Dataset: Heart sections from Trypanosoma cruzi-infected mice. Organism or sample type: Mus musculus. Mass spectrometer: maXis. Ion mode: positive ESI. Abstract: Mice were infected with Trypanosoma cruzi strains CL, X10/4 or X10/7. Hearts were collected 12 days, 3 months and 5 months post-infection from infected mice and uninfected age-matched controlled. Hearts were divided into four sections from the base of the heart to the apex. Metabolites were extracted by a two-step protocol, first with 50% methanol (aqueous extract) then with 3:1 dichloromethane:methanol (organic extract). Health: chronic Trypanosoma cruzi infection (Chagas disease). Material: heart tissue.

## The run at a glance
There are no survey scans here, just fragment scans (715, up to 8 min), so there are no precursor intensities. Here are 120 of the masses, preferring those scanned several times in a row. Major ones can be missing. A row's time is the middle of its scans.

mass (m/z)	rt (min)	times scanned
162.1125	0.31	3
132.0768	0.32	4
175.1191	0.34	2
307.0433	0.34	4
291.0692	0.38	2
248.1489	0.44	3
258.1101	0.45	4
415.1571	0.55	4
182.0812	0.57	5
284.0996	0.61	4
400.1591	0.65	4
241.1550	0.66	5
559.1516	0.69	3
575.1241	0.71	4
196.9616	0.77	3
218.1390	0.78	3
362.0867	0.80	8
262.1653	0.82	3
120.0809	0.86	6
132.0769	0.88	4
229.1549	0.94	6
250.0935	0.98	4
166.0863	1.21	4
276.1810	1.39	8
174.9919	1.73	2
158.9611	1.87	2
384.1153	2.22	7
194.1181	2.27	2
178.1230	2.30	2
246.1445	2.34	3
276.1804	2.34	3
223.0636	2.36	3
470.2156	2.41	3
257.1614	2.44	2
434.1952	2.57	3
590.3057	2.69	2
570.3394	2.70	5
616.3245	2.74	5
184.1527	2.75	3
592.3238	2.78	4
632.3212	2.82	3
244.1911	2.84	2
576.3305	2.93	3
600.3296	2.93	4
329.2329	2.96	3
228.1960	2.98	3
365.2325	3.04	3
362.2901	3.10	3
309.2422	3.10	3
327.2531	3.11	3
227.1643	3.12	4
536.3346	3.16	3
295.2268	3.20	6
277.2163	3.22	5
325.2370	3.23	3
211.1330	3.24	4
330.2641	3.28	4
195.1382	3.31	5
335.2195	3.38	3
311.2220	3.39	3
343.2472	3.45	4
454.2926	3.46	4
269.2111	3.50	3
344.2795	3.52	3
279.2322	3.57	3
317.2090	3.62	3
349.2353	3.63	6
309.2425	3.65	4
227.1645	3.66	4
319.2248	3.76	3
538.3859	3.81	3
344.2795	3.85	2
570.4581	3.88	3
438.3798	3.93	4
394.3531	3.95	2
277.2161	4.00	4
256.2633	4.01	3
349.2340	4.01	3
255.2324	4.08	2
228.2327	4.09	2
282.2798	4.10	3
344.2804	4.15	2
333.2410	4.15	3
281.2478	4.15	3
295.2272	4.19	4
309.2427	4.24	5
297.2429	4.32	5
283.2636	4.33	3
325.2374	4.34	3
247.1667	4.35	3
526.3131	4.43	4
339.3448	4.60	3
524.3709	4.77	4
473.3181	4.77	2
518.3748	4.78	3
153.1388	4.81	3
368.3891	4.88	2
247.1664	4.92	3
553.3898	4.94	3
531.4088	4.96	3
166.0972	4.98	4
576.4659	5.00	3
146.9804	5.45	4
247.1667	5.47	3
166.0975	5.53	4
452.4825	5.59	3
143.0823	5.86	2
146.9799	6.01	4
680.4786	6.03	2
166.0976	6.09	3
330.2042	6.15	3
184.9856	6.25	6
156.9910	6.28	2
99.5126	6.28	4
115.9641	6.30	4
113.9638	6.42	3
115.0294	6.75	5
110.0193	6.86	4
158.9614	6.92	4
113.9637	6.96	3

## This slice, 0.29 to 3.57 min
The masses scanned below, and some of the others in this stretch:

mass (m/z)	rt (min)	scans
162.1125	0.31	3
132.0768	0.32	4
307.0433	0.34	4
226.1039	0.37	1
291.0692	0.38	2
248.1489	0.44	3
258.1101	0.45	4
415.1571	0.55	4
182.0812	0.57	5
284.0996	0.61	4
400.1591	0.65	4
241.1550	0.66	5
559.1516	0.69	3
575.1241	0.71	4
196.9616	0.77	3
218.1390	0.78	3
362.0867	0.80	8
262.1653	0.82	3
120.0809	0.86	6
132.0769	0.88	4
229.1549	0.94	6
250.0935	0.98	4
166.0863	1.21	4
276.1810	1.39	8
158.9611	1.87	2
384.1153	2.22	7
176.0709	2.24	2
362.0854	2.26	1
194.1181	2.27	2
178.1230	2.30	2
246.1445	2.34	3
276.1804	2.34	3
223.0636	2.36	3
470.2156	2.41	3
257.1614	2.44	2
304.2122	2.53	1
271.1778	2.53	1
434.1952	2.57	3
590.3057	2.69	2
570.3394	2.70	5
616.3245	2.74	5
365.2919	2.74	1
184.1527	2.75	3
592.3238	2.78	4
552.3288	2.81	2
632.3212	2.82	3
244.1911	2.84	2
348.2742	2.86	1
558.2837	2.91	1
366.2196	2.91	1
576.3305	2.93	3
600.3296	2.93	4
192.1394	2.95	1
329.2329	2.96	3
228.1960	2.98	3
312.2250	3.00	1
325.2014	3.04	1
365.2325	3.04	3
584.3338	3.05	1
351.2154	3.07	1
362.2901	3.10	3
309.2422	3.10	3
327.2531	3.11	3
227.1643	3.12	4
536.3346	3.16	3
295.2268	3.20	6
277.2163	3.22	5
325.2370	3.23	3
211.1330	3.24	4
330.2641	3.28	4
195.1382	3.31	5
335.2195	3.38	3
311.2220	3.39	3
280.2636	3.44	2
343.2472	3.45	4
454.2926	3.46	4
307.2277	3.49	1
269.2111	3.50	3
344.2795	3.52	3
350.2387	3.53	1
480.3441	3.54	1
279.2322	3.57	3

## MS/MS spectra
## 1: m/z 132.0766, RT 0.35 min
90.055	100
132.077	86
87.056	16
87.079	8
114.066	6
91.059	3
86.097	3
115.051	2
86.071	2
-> Ion formula C4H10N3O2+; adduct and structure open. (p = 1.00). Likely class: Carboxylic acids and derivatives.
Peak formulas, by exact mass: m/z 132.077 C4H10N3O2+ (precursor) | m/z 114.066 C4H8N3O+ | m/z 90.055 C3H8NO2+ | m/z 87.056 C3H7N2O+

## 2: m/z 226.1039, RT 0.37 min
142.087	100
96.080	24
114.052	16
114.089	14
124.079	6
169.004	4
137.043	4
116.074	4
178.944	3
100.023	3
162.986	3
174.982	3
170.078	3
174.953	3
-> Ion formula C9H17NNaO4+; adduct and structure open. This ion alone may not settle the call. (p = 0.90).
Peak formulas, by exact mass: m/z 142.087 C7H12NO2+ | m/z 114.052 C3H9NNaO2+ | m/z 96.080 C6H10N+

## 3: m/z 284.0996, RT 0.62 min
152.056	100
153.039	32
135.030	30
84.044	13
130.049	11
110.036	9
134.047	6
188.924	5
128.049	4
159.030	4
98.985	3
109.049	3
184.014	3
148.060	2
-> Formula C10H13N5O5, ion [M+H]+. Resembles Guanosine (C1(O)C(CO)OC(n2cnc3c(=O)[nH]c(N)nc32)C1O) but not peak for peak; possibly an isomer.
Peak formulas, by exact mass: m/z 153.039 C5H5N4O2+ | m/z 152.056 C5H6N5O+ | m/z 135.030 C5H3N4O+ | m/z 110.036 C4H4N3O+ | m/z 109.049 C3H9O4+

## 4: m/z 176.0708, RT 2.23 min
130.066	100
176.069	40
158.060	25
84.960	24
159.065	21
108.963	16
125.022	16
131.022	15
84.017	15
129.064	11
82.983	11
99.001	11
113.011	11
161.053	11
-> Likely formula C10H9NO2 ([M+H]+, ion C10H10NO2+). Much of the strong signal is not assigned to this ion.

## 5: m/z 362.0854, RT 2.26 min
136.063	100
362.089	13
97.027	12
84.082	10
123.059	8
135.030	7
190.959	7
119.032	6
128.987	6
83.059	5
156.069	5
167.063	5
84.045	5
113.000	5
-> Ion formula probably C11H17N5O7P+. (p = 0.58).
Peak formulas, by exact mass: m/z 84.082 C5H10N+ | m/z 84.045 C4H6NO+ | m/z 83.059 C4H7N2+
Structure candidates for C11H16N5O7P [M+H]+, most likely first: COP(=O)(O)OCC1OC(n2cnc3c(N)ncnc32)C(O)C1O, p=0.21 | 2'-O-methyladenosine 5'-monophosphate, COC1C(O)C(COP(=O)(O)O)OC1n1cnc2c(N)ncnc21, p=0.10 | Nc1ncnc2c1ncn2C1OC(COCP(=O)(O)O)C(O)C1O, p=0.04 | COCC1OC(n2cnc3c(N)ncnc32)C(O)C1OP(=O)(O)O, p=0.03 | none of these, p=0.62

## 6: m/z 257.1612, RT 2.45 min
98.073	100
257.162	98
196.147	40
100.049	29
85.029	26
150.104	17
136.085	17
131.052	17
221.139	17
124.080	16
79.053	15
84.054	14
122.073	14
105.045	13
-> Losses from the precursor: 2 H2O to 221.139. Formula: undetermined. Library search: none.

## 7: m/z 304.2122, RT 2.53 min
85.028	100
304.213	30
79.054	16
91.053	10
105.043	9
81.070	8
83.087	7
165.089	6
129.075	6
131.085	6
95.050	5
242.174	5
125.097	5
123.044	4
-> Ion formula C15H30NO5+; adduct and structure open. (p = 0.98).
Peak formulas, by exact mass: m/z 304.213 C15H30NO5+ (precursor) | m/z 242.174 C13H24NO3+ | m/z 131.085 C10H11+ | m/z 125.097 C8H13O+ | m/z 123.044 C7H7O2+ | m/z 95.050 C6H7O+ | m/z 91.053 C7H7+ | m/z 85.028 C4H5O2+ | m/z 81.070 C6H9+ | m/z 79.054 C6H7+

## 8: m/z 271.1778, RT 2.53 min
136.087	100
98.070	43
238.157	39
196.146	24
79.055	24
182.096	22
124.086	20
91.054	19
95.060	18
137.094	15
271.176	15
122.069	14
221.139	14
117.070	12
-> Losses from the precursor: C2H5NO2 to 196.146. Small ions: 117.070 C9H9+, 91.054 C7H7+, 79.055 C6H7+. Formula: undetermined. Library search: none.

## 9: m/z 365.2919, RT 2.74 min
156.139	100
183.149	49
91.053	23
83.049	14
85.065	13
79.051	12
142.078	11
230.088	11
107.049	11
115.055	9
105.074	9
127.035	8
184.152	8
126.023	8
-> Ion formula C20H37N4O2+; adduct and structure open. A better scan would help confirm this. (p = 0.94).
Peak formulas, by exact mass: m/z 183.149 C10H19N2O+ | m/z 156.139 C9H18NO+ | m/z 115.055 C9H7+ | m/z 107.049 C7H7O+ | m/z 91.053 C7H7+ | m/z 85.065 C5H9O+ | m/z 83.049 C5H7O+

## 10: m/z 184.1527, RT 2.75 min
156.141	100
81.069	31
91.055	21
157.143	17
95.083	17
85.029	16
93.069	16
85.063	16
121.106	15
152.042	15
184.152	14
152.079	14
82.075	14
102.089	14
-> Reads as inorganic or metal-containing ion. A better scan would help confirm this. (p = 0.72)

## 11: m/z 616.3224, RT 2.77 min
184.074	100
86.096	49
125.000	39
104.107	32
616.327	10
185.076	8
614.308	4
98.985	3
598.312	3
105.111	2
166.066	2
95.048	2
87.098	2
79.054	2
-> Tentatively the lipid LPC 22:6;O3 (C30H50NO10P, [M+H]+). (p = 0.66).
Peak formulas, by exact mass: m/z 616.327 C30H51NO10P+ (precursor) | m/z 184.074 C5H15NO4P+ | m/z 125.000 C2H6O4P+ | m/z 104.107 C5H14NO+ | m/z 86.096 C5H12N+

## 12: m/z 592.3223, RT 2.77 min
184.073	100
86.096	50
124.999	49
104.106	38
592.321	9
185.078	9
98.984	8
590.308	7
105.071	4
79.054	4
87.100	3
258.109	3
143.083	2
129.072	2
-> [M+H]+ of C28H50NO10P; a weak lead is 2-(prostaglandin H2)-glycero-3-phosphocholine, CCCCCC(O)C=CC1C2CC(OO2)C1CC=CCCCC(=O)OC(CO)COP(=O)([O-])OCC[N+](C)(C)C or something close to it. (p = 0.51).
Peak formulas, by exact mass: m/z 592.321 C28H51NO10P+ (precursor) | m/z 184.073 C5H15NO4P+ | m/z 124.999 C2H6O4P+ | m/z 104.106 C5H14NO+ | m/z 98.984 H4O4P+ | m/z 86.096 C5H12N+
Structure candidates for C28H50NO10P [M+H]+, most likely first: 2-(prostaglandin H2)-glycero-3-phosphocholine, CCCCCC(O)C=CC1C2CC(OO2)C1CC=CCCCC(=O)OC(CO)COP(=O)([O-])OCC[N+](C)(C)C, p=0.16 | 2-(prostaglandin E2)-glycero-3-phosphocholine, CCCCCC(O)C=CC1C(O)CC(=O)C1CC=CCCCC(=O)OC(CO)COP(=O)([O-])OCC[N+](C)(C)C, p=0.12 | none of these, p=0.72

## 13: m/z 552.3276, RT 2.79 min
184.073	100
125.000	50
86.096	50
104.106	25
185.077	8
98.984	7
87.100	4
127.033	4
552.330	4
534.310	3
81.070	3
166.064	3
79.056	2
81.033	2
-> Tentatively the lipid PC 18:1;O (C26H50NO9P, [M+H]+). (p = 0.74).
Peak formulas, by exact mass: m/z 552.330 C26H51NO9P+ (precursor) | m/z 184.073 C5H15NO4P+ | m/z 125.000 C2H6O4P+ | m/z 104.106 C5H14NO+ | m/z 98.984 H4O4P+ | m/z 86.096 C5H12N+

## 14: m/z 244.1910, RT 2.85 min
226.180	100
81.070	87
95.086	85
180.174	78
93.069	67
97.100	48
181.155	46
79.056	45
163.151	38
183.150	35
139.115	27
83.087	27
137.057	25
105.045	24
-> Likely formula C13H25NO3 ([M+H]+, ion C13H26NO3+). (p = 0.82).
Peak formulas, by exact mass: m/z 226.180 C13H24NO2+ | m/z 180.174 C12H22N+ | m/z 97.100 C7H13+ | m/z 95.086 C7H11+ | m/z 93.069 C7H9+ | m/z 83.087 C6H11+ | m/z 81.070 C6H9+
Structure candidates for C13H25NO3 [M+H]+, most likely first: N-Undecanoylglycine, CCCCCCCCCCC(=O)NCC(=O)O, p=0.15 | none of these, p=0.85

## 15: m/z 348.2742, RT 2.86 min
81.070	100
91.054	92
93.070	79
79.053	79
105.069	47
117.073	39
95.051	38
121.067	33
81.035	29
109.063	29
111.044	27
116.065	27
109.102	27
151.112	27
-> Ion formula C18H38NO5+; adduct and structure open. A better scan would help confirm this. (p = 0.92).
Peak formulas, by exact mass: m/z 151.112 C10H15O+ | m/z 111.044 C6H7O2+ | m/z 109.102 C8H13+ | m/z 105.069 C8H9+ | m/z 93.070 C7H9+ | m/z 91.054 C7H7+ | m/z 81.070 C6H9+ | m/z 81.035 C5H5O+ | m/z 79.053 C6H7+

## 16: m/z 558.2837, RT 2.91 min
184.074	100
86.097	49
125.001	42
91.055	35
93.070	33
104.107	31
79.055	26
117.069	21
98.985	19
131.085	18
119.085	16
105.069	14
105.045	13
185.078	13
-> Small ions: 131.085 C10H11+, 119.085 C9H11+, 117.069 C9H9+, 104.107 C5H14NO+, 93.070 C7H9+, 91.055 C7H7+, 86.097 C5H12N+, 79.055 C6H7+. Formula: undetermined. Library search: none.

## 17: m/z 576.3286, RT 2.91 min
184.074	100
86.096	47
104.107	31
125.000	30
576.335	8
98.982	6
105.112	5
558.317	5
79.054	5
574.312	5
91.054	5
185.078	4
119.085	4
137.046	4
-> Likely formula C28H50NO9P ([M+H]+, ion C28H51NO9P+). (p = 0.93). Likely class: Glycerophospholipids.
Peak formulas, by exact mass: m/z 576.335 C28H51NO9P+ (precursor) | m/z 558.317 C28H49NO8P+ | m/z 184.074 C5H15NO4P+ | m/z 125.000 C2H6O4P+ | m/z 104.107 C5H14NO+ | m/z 91.054 C7H7+ | m/z 86.096 C5H12N+ | m/z 79.054 C6H7+

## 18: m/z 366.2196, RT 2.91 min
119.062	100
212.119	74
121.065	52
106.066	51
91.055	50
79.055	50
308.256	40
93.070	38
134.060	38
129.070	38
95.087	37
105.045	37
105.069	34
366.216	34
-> Small ions: 129.070 C10H9+, 106.066 C7H8N+, 93.070 C7H9+, 91.055 C7H7+, 79.055 C6H7+. Formula: undetermined. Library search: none.

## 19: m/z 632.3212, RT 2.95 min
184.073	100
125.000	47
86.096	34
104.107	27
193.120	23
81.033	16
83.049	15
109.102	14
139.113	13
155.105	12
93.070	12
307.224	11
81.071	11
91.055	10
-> Small ions: 109.102 C8H13+, 104.107 C5H14NO+, 93.070 C7H9+, 91.055 C7H7+, 86.096 C5H12N+, 81.071 C6H9+. Formula: undetermined. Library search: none.

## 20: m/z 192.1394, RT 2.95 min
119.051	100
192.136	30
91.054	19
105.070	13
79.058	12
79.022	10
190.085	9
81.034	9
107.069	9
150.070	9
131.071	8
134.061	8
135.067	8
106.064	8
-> Ion formula C12H18NO+; adduct and structure open. A better scan would help confirm this. Much of the strong signal is not assigned to this ion.

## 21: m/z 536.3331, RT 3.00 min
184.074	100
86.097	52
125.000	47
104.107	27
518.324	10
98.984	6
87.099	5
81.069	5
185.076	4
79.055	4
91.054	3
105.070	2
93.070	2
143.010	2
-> Likely formula C26H50NO8P ([M+H]+, ion C26H51NO8P+). (p = 0.99).
Peak formulas, by exact mass: m/z 518.324 C26H49NO7P+ | m/z 184.074 C5H15NO4P+ | m/z 125.000 C2H6O4P+ | m/z 104.107 C5H14NO+ | m/z 98.984 H4O4P+ | m/z 86.097 C5H12N+ | m/z 81.069 C6H9+

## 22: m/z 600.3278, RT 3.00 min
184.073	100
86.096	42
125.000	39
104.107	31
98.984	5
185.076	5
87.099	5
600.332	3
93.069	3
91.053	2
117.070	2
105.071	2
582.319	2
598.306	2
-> Likely formula C30H50NO9P ([M+H]+, ion C30H51NO9P+). (p = 0.73). Likely class: Glycerophospholipids.
Peak formulas, by exact mass: m/z 600.332 C30H51NO9P+ (precursor) | m/z 184.073 C5H15NO4P+ | m/z 125.000 C2H6O4P+ | m/z 104.107 C5H14NO+ | m/z 98.984 H4O4P+ | m/z 86.096 C5H12N+

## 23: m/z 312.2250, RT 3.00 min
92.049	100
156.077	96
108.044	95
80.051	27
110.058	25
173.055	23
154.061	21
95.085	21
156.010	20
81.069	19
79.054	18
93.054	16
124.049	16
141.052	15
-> Small ions: 95.085 C7H11+, 92.049 C6H6N+, 81.069 C6H9+, 80.051 C5H6N+, 79.054 C6H7+. Formula: undetermined. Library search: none.

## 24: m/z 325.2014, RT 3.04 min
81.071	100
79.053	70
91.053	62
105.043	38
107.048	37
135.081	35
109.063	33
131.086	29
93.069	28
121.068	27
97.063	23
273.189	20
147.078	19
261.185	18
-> Likely formula C18H28O5 ([M+H]+, ion C18H29O5+). (p = 0.72).
Peak formulas, by exact mass: m/z 261.185 C17H25O2+ | m/z 135.081 C9H11O+ | m/z 131.086 C10H11+ | m/z 107.048 C7H7O+ | m/z 93.069 C7H9+ | m/z 91.053 C7H7+ | m/z 81.071 C6H9+

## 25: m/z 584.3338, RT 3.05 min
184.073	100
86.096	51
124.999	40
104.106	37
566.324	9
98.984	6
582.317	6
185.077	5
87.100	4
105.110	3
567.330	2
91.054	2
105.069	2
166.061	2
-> Tentatively the lipid LPC 22:6;O (C30H50NO8P, [M+H]+). (p = 0.59).
Peak formulas, by exact mass: m/z 566.324 C30H49NO7P+ | m/z 184.073 C5H15NO4P+ | m/z 124.999 C2H6O4P+ | m/z 104.106 C5H14NO+ | m/z 98.984 H4O4P+ | m/z 86.096 C5H12N+

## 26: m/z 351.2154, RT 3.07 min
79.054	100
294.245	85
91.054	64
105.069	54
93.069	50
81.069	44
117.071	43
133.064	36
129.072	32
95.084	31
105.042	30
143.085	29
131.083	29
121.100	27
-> Likely formula C20H30O5 ([M+H]+, ion C20H31O5+).

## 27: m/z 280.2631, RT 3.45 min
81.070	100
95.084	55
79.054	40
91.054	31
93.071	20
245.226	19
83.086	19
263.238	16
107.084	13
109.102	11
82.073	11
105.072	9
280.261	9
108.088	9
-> Ion formula C18H34NO+; adduct and structure open. (p = 0.99).
Peak formulas, by exact mass: m/z 280.261 C18H34NO+ (precursor) | m/z 263.238 C18H31O+ | m/z 245.226 C18H29+ | m/z 109.102 C8H13+ | m/z 107.084 C8H11+ | m/z 95.084 C7H11+ | m/z 93.071 C7H9+ | m/z 91.054 C7H7+ | m/z 83.086 C6H11+ | m/z 81.070 C6H9+ | m/z 79.054 C6H7+

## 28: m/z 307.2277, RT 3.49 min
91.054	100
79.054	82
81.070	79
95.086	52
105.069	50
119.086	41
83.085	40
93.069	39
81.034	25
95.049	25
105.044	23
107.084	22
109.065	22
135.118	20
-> Ion formula C19H31O3+; adduct and structure open. (p = 1.00).
Peak formulas, by exact mass: m/z 135.118 C10H15+ | m/z 119.086 C9H11+ | m/z 109.065 C7H9O+ | m/z 105.069 C8H9+ | m/z 95.086 C7H11+ | m/z 95.049 C6H7O+ | m/z 93.069 C7H9+ | m/z 91.054 C7H7+ | m/z 83.085 C6H11+ | m/z 81.070 C6H9+ | m/z 81.034 C5H5O+ | m/z 79.054 C6H7+

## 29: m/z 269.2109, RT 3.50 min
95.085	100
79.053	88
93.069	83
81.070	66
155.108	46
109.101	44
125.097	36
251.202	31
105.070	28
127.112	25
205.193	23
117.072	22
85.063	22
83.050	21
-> Ion formula C16H29O3+; adduct and structure open. (p = 0.96).
Peak formulas, by exact mass: m/z 251.202 C16H27O2+ | m/z 127.112 C8H15O+ | m/z 125.097 C8H13O+ | m/z 109.101 C8H13+ | m/z 105.070 C8H9+ | m/z 95.085 C7H11+ | m/z 93.069 C7H9+ | m/z 85.063 C5H9O+ | m/z 83.050 C5H7O+ | m/z 81.070 C6H9+ | m/z 79.053 C6H7+

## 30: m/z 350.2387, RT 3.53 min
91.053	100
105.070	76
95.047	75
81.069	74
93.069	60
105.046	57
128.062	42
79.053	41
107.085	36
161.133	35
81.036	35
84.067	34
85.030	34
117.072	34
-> Small ions: 161.133 C12H17+, 107.085 C8H11+, 105.070 C8H9+, 81.069 C6H9+. Formula: undetermined. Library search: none.

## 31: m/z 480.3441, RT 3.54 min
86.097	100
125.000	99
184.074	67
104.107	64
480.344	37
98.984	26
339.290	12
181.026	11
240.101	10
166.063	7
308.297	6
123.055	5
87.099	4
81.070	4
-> Likely formula C24H50NO6P ([M+H]+, ion C24H51NO6P+). (p = 0.96). Likely class: Glycerophospholipids.
Peak formulas, by exact mass: m/z 480.344 C24H51NO6P+ (precursor) | m/z 339.290 C21H39O3+ | m/z 184.074 C5H15NO4P+ | m/z 181.026 C5H10O5P+ | m/z 166.063 C5H13NO3P+ | m/z 125.000 C2H6O4P+ | m/z 104.107 C5H14NO+ | m/z 98.984 H4O4P+ | m/z 86.097 C5H12N+

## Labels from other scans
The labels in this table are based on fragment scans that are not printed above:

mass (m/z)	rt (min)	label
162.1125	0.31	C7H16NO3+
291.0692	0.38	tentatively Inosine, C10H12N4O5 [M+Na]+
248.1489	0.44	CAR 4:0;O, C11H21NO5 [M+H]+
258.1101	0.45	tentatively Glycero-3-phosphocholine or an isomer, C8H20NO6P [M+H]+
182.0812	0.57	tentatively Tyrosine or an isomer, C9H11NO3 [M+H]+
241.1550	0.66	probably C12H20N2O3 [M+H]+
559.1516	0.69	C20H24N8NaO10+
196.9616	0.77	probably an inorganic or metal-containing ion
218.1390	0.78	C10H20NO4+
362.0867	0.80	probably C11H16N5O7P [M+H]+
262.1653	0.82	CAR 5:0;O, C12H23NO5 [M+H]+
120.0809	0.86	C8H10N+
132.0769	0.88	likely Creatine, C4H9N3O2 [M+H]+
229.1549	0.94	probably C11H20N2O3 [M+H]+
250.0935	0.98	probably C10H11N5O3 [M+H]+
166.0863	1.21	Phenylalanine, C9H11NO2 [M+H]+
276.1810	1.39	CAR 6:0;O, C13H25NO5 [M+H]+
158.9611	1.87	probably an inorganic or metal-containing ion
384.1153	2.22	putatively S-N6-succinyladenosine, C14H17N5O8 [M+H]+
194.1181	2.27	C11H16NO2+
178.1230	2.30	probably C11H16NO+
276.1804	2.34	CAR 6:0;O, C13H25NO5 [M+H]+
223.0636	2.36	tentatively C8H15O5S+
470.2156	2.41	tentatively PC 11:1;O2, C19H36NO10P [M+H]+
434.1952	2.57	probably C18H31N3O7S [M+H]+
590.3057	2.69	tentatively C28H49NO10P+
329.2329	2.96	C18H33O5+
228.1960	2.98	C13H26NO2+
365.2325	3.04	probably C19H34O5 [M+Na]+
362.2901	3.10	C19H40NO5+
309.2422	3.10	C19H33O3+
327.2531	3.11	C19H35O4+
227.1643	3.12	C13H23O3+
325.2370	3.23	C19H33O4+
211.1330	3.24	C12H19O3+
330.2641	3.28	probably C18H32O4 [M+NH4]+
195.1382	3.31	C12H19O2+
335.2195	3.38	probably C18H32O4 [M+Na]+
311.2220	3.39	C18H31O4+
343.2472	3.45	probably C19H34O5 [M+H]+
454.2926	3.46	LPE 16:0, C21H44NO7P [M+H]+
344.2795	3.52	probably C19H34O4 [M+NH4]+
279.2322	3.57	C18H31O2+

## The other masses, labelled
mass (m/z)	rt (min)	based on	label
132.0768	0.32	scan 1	C4H10N3O2+
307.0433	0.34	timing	probably [M+K]+ of the molecule that gives 291.0692 (tentatively Inosine)
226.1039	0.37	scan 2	probably C9H17NNaO4+
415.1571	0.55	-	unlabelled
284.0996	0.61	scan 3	tentatively Guanosine or an isomer, C10H13N5O5 [M+H]+
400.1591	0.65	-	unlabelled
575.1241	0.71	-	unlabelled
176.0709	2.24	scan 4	probably C10H9NO2 [M+H]+ (the spectrum may be mixed)
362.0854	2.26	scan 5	tentatively C11H17N5O7P+
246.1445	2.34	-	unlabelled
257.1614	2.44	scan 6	unlabelled
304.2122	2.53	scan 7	C15H30NO5+
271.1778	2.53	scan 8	unlabelled
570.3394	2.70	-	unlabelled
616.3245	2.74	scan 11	tentatively LPC 22:6;O3, C30H50NO10P [M+H]+
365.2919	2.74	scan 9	probably C20H37N4O2+
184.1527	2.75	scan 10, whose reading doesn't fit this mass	unlabelled
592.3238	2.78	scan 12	tentatively 2-(prostaglandin H2)-glycero-3-phosphocholine or an isomer, C28H50NO10P [M+H]+
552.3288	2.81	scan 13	tentatively PC 18:1;O, C26H50NO9P [M+H]+
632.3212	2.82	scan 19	unlabelled
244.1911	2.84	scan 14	probably C13H25NO3 [M+H]+
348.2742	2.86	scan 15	probably C18H38NO5+
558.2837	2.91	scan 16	unlabelled
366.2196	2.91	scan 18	unlabelled
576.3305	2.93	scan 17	probably C28H50NO9P [M+H]+
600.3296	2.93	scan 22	probably C30H50NO9P [M+H]+
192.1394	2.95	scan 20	probably C12H18NO+ (the spectrum may be mixed)
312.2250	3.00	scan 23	unlabelled
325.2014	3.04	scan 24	probably C18H28O5 [M+H]+
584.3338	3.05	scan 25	tentatively LPC 22:6;O, C30H50NO8P [M+H]+
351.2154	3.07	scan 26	probably C20H30O5 [M+H]+
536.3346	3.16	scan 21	probably C26H50NO8P [M+H]+
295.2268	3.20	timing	probably [M+H-H2O]+ of the molecule that gives 330.2641 (C18H32O4)
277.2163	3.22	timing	probably [M+H-2H2O]+ of the molecule that gives 330.2641 (C18H32O4)
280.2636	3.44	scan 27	C18H34NO+
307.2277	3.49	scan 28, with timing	probably [M+H-2H2O]+ of the molecule that gives 343.2472 (C19H34O5)
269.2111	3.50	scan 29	C16H29O3+
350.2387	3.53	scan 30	unlabelled
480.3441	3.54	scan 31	probably C24H50NO6P [M+H]+

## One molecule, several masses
- At 0.38 min, 2 masses probably come from one molecule, tentatively Inosine (C10H12N4O5): 291.0692 [M+Na]+ and 307.0433 [M+K]+.
- At 3.28 min, 3 masses probably come from one molecule, C18H32O4: 330.2641 [M+NH4]+, 295.2268 [M+H-H2O]+ and 277.2163 [M+H-2H2O]+.
- At 3.45 min, 2 masses probably come from one molecule, C19H34O5: 343.2472 [M+H]+ and 307.2277 [M+H-2H2O]+.